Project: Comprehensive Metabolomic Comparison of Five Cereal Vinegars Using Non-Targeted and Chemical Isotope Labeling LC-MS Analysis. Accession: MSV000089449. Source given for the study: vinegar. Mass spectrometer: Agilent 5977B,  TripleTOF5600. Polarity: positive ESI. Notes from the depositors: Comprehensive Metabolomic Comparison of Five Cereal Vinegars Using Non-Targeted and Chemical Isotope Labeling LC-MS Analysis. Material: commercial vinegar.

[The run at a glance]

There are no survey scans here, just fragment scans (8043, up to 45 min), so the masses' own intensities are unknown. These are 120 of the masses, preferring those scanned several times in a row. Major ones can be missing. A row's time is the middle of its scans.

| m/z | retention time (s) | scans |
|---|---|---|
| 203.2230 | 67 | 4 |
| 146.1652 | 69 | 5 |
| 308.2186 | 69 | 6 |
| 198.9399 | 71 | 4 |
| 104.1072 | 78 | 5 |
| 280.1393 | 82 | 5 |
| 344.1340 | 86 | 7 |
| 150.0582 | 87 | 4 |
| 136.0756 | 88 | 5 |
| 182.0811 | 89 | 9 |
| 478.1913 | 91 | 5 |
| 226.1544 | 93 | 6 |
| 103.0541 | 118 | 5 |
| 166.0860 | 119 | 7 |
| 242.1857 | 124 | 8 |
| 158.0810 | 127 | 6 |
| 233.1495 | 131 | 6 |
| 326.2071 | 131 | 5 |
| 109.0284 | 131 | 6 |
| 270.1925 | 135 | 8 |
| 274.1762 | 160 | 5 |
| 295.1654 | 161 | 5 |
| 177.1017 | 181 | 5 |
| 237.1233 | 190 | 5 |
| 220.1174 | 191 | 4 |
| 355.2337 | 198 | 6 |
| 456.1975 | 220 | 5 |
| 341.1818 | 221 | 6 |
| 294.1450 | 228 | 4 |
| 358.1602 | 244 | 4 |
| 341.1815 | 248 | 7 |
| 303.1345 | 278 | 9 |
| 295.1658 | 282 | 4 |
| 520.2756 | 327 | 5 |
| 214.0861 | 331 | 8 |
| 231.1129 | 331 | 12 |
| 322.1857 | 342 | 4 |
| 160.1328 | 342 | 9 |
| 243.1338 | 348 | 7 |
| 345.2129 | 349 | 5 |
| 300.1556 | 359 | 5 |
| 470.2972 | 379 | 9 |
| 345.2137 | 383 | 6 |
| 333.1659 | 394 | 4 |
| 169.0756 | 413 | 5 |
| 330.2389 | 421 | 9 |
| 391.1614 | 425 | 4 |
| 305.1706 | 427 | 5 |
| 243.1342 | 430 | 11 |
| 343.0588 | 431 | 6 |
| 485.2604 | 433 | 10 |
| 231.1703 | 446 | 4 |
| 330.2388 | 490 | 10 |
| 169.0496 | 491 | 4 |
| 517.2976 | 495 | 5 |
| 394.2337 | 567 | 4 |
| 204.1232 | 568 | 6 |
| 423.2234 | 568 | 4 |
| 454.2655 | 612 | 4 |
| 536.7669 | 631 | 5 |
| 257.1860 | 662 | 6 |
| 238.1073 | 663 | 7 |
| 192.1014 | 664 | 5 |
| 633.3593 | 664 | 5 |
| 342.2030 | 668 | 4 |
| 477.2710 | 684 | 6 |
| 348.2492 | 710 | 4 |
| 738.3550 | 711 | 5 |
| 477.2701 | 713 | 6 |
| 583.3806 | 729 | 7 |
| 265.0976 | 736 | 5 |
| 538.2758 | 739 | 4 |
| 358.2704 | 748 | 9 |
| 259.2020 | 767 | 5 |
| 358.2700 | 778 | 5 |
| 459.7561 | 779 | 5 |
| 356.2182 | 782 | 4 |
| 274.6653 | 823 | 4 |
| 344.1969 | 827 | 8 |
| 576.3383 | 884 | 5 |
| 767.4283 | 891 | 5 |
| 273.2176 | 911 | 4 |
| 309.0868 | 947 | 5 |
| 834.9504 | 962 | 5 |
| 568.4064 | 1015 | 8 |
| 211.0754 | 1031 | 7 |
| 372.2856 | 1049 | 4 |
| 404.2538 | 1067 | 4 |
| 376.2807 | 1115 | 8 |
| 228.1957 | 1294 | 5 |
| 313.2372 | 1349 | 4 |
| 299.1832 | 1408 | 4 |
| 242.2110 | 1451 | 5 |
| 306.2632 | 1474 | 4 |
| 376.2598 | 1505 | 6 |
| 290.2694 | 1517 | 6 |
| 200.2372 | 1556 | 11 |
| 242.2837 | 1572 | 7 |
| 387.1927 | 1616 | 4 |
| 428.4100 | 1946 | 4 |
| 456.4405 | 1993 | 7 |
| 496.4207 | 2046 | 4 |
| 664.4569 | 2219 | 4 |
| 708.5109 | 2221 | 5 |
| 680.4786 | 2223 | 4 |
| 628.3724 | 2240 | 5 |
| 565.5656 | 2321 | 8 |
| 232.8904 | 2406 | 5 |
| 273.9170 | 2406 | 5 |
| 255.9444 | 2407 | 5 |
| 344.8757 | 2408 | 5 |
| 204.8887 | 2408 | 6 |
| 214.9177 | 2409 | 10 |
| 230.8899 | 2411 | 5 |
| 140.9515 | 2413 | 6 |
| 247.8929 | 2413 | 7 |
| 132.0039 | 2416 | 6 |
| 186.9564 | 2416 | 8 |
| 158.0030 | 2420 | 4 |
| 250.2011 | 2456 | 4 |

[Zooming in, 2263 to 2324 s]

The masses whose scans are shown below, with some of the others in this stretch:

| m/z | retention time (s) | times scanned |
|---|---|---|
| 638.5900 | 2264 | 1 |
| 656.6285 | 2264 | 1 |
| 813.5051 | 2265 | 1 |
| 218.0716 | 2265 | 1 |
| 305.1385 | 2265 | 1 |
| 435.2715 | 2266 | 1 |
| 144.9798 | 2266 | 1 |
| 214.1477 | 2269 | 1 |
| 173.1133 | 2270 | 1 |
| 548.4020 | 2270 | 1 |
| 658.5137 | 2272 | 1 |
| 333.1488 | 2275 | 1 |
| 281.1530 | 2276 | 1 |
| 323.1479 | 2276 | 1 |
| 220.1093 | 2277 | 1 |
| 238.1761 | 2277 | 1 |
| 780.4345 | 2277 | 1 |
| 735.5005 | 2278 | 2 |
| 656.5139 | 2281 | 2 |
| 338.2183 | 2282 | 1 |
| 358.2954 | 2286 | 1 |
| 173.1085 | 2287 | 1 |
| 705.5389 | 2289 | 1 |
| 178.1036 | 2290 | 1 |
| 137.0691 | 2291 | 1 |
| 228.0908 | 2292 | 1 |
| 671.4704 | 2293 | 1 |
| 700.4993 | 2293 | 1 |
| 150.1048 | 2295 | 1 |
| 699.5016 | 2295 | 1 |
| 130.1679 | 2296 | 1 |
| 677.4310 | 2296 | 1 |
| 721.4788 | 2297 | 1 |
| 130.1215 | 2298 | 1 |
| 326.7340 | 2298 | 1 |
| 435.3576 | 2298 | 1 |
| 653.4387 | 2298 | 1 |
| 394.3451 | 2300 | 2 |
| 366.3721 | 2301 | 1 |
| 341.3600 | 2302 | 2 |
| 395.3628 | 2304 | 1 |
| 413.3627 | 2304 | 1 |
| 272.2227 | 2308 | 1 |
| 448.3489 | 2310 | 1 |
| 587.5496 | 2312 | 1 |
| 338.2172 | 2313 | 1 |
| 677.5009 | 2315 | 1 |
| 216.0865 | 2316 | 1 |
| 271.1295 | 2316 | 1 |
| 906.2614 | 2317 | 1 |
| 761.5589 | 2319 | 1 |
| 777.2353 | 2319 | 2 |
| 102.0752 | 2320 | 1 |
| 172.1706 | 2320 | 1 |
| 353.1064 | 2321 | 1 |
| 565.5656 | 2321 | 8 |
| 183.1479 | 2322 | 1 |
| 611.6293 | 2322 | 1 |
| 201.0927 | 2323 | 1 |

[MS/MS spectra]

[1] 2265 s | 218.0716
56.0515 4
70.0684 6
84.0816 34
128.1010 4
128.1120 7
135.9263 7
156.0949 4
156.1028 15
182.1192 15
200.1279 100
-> Small ions: 156.1028 C8H14NO2+, 84.0816 C5H10N+. Commonly read as 84.0816 (lysine or pipecolate immonium), though other structures fit.

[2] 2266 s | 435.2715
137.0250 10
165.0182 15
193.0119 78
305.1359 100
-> Candidate ion formulas, none certain: C23H40NaO6+ 0.09.

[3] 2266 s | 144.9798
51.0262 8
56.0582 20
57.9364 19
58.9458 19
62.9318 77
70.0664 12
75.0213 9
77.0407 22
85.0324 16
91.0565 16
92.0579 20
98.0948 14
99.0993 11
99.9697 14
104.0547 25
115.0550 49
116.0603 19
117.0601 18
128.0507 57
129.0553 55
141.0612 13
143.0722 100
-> Unassigned.

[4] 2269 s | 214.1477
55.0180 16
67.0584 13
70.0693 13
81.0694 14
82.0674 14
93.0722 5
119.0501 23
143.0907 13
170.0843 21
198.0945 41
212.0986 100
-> No annotation.

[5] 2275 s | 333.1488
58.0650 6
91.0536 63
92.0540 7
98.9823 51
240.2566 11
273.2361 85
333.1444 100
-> Small ions: 91.0536 C7H7+, 58.0650 C3H8N+. Commonly read as 91.0536 (benzyl or tropylium), though other structures fit.

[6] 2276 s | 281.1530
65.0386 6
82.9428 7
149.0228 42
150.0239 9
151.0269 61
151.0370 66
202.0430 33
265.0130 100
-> Tentative composition C19H21O2+. The call may need more than this one scan. Some main peaks are unassigned, so the spectrum may be mixed.

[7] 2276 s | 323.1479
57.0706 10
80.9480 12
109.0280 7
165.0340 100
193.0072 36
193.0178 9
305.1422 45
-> Tentative composition C17H23O6+. A better scan would help confirm this.
Peaks:
57.0706 = C4H9+
109.0280 = C6H5O2+
Candidates for C17H22O6 [M+H]+, with the chance of each:
4-(2-ethylhexoxycarbonyl)benzene-1,3-dicarboxylic acid, CCCCC(CC)COC(=O)c1ccc(C(=O)O)cc1C(=O)O: 0.10
4-octoxycarbonylphthalic acid, CCCCCCCCOC(=O)c1ccc(C(=O)O)c(C(=O)O)c1: 0.03
6-octoxycarbonyl-1,3-benzodioxole-5-carboxylic acid, CCCCCCCCOC(=O)c1cc2c(cc1C(=O)O)OCO2: 0.03
something else: 0.84

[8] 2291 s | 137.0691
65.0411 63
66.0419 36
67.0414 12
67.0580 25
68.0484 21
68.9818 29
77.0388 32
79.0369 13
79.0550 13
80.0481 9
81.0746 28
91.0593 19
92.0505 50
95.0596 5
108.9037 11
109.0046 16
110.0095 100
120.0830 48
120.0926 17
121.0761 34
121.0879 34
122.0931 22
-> Small ions: 121.0761 C7H9N2+.

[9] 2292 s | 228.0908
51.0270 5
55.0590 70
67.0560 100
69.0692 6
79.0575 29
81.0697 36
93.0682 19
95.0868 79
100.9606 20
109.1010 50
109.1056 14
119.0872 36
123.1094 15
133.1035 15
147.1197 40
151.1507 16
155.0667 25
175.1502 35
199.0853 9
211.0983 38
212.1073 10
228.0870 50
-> Small ions: 109.1010 C8H13+, 81.0697 C6H9+, 69.0692 C5H9+.

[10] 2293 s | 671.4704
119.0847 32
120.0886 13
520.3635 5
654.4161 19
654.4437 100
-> Tentative composition C40H64NO7+. What was isolated is the M+1 isotope of that ion.

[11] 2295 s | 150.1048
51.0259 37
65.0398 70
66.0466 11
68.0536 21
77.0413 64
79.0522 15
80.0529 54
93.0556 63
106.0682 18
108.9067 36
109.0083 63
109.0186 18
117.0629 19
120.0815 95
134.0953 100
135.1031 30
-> Small ions: 120.0815 C8H10N+. Commonly read as 120.0815 (phenylalanine immonium), though other structures fit.

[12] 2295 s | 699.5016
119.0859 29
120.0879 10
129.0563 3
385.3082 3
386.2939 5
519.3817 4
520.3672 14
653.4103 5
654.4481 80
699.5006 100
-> Losses from the precursor: C2H7N to 654.4481. Small ions: 119.0859 C9H11+.

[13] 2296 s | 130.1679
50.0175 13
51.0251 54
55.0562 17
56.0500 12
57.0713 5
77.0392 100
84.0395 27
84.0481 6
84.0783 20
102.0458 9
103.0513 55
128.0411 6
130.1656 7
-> No confident match or formula.

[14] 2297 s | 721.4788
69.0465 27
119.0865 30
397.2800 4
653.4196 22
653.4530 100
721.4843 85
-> Losses from the precursor: C5H8 to 653.4196. Small ions: 119.0865 C9H11+. Candidate ion formulas, none certain: C41H70O8P+ 0.46.

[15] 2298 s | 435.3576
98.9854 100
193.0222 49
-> Tentatively Tris(2-ethylhexyl)phosphate, CCCCC(CC)COP(=O)(OCC(CC)CCCC)OCC(CC)CCCC (C24H51O4P, [M+H]+).

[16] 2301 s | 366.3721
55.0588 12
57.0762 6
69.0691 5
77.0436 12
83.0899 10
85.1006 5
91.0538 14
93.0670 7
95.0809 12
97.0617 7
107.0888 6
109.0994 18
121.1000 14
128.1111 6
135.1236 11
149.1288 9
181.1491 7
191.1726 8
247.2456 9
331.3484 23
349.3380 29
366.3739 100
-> The ion is C24H48NO+. A better scan would help confirm this.

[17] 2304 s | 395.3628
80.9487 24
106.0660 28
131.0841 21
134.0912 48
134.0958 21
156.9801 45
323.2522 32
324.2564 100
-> Small ions: 134.0958 C9H12N+, 106.0660 C7H8N+.

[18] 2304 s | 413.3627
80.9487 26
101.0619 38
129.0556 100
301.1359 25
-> C25H49O4+; most likely C25H48O4 as [M+H]+. No structure assigned. Class: Fatty Acyls.
Peaks:
129.0556 = C6H9O3+
Candidates for C25H48O4 [M+H]+, with the chance of each:
6-(2-methyloctadecan-9-yloxy)-6-oxohexanoic acid, CCCCCCCCCC(CCCCCCC(C)C)OC(=O)CCCCC(=O)O: 0.28
6-(2,16-dimethylheptadecan-9-yloxy)-6-oxohexanoic acid, CC(C)CCCCCCC(CCCCCCC(C)C)OC(=O)CCCCC(=O)O: 0.05
6-nonadecan-9-yloxy-6-oxohexanoic acid, CCCCCCCCCCC(CCCCCCCC)OC(=O)CCCCC(=O)O: 0.04
something else: 0.63

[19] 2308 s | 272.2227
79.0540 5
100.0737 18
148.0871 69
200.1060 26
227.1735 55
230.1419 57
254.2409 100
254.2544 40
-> No confident match or formula.

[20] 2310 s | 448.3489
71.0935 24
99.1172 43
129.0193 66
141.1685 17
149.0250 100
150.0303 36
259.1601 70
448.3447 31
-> Small ions: 129.0193 C5H5O4+, 99.1172 C7H15+.

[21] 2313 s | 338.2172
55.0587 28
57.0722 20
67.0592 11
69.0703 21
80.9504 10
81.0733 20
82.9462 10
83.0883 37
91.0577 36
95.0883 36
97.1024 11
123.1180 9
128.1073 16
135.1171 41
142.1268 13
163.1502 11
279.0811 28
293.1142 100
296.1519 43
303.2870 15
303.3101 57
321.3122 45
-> Tentative composition C15H32NO7+. The call may need more than this one scan. Some main peaks are unassigned, so the spectrum may be mixed.

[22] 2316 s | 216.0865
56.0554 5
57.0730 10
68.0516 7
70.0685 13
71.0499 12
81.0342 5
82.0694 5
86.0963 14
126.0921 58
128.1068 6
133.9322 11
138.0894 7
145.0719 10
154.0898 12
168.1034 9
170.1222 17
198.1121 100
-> Small ions: 126.0921 C7H12NO+, 86.0963 C5H12N+, 81.0342 C5H5O+, 71.0499 C4H7O+.

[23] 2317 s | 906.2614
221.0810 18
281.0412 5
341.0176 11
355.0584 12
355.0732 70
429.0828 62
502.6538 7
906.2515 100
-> Likely siloxane background ion.

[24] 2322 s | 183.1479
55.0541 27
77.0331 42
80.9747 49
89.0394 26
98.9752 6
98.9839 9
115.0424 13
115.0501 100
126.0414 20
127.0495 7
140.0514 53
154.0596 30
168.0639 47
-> Small ions: 55.0541 C4H7+.

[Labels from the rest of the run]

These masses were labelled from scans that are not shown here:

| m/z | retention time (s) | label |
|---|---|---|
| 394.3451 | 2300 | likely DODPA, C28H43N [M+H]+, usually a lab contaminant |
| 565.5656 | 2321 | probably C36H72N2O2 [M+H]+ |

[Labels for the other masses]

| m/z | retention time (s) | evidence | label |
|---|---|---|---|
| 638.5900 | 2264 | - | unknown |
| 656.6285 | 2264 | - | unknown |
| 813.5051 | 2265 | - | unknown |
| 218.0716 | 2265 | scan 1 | unknown |
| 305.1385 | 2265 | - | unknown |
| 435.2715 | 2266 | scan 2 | unknown |
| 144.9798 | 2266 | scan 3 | unknown |
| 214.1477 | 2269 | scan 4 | unknown |
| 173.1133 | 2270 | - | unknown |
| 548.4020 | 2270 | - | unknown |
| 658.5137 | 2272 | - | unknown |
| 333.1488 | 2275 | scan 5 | unknown |
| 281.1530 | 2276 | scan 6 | tentatively C19H21O2+ (the spectrum may be mixed) |
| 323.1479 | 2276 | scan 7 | tentatively C17H23O6+ |
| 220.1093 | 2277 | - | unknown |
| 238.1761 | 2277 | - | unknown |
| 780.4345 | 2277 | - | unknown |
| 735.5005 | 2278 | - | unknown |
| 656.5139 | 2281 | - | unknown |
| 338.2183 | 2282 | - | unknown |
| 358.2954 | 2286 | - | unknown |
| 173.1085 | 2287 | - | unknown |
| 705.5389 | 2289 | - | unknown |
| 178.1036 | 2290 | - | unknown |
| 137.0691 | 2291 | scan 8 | unknown |
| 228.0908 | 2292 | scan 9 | unknown |
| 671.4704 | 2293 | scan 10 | perhaps an isotope peak of C40H64NO7+ |
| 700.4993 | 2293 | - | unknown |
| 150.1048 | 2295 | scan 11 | unknown |
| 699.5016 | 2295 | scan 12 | unknown |
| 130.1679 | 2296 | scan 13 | unknown |
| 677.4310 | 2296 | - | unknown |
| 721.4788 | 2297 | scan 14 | unknown |
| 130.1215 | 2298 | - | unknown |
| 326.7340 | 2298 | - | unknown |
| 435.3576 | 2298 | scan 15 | tentatively Tris(2-ethylhexyl)phosphate, C24H51O4P [M+H]+, usually a lab contaminant |
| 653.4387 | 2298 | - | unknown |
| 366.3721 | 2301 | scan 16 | probably C24H48NO+ |
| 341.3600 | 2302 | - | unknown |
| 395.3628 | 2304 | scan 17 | unknown |
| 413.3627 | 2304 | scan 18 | probably C25H48O4 [M+H]+ |
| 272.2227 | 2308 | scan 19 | unknown |
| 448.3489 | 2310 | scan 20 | unknown |
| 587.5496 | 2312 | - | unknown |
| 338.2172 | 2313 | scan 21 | tentatively C15H32NO7+ (the spectrum may be mixed) |
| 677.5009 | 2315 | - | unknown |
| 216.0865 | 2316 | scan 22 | unknown |
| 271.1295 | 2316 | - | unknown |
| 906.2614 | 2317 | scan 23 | probably a siloxane background ion |
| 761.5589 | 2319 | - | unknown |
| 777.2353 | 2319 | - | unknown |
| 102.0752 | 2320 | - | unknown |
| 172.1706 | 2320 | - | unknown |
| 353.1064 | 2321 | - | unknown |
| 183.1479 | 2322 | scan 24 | unknown |
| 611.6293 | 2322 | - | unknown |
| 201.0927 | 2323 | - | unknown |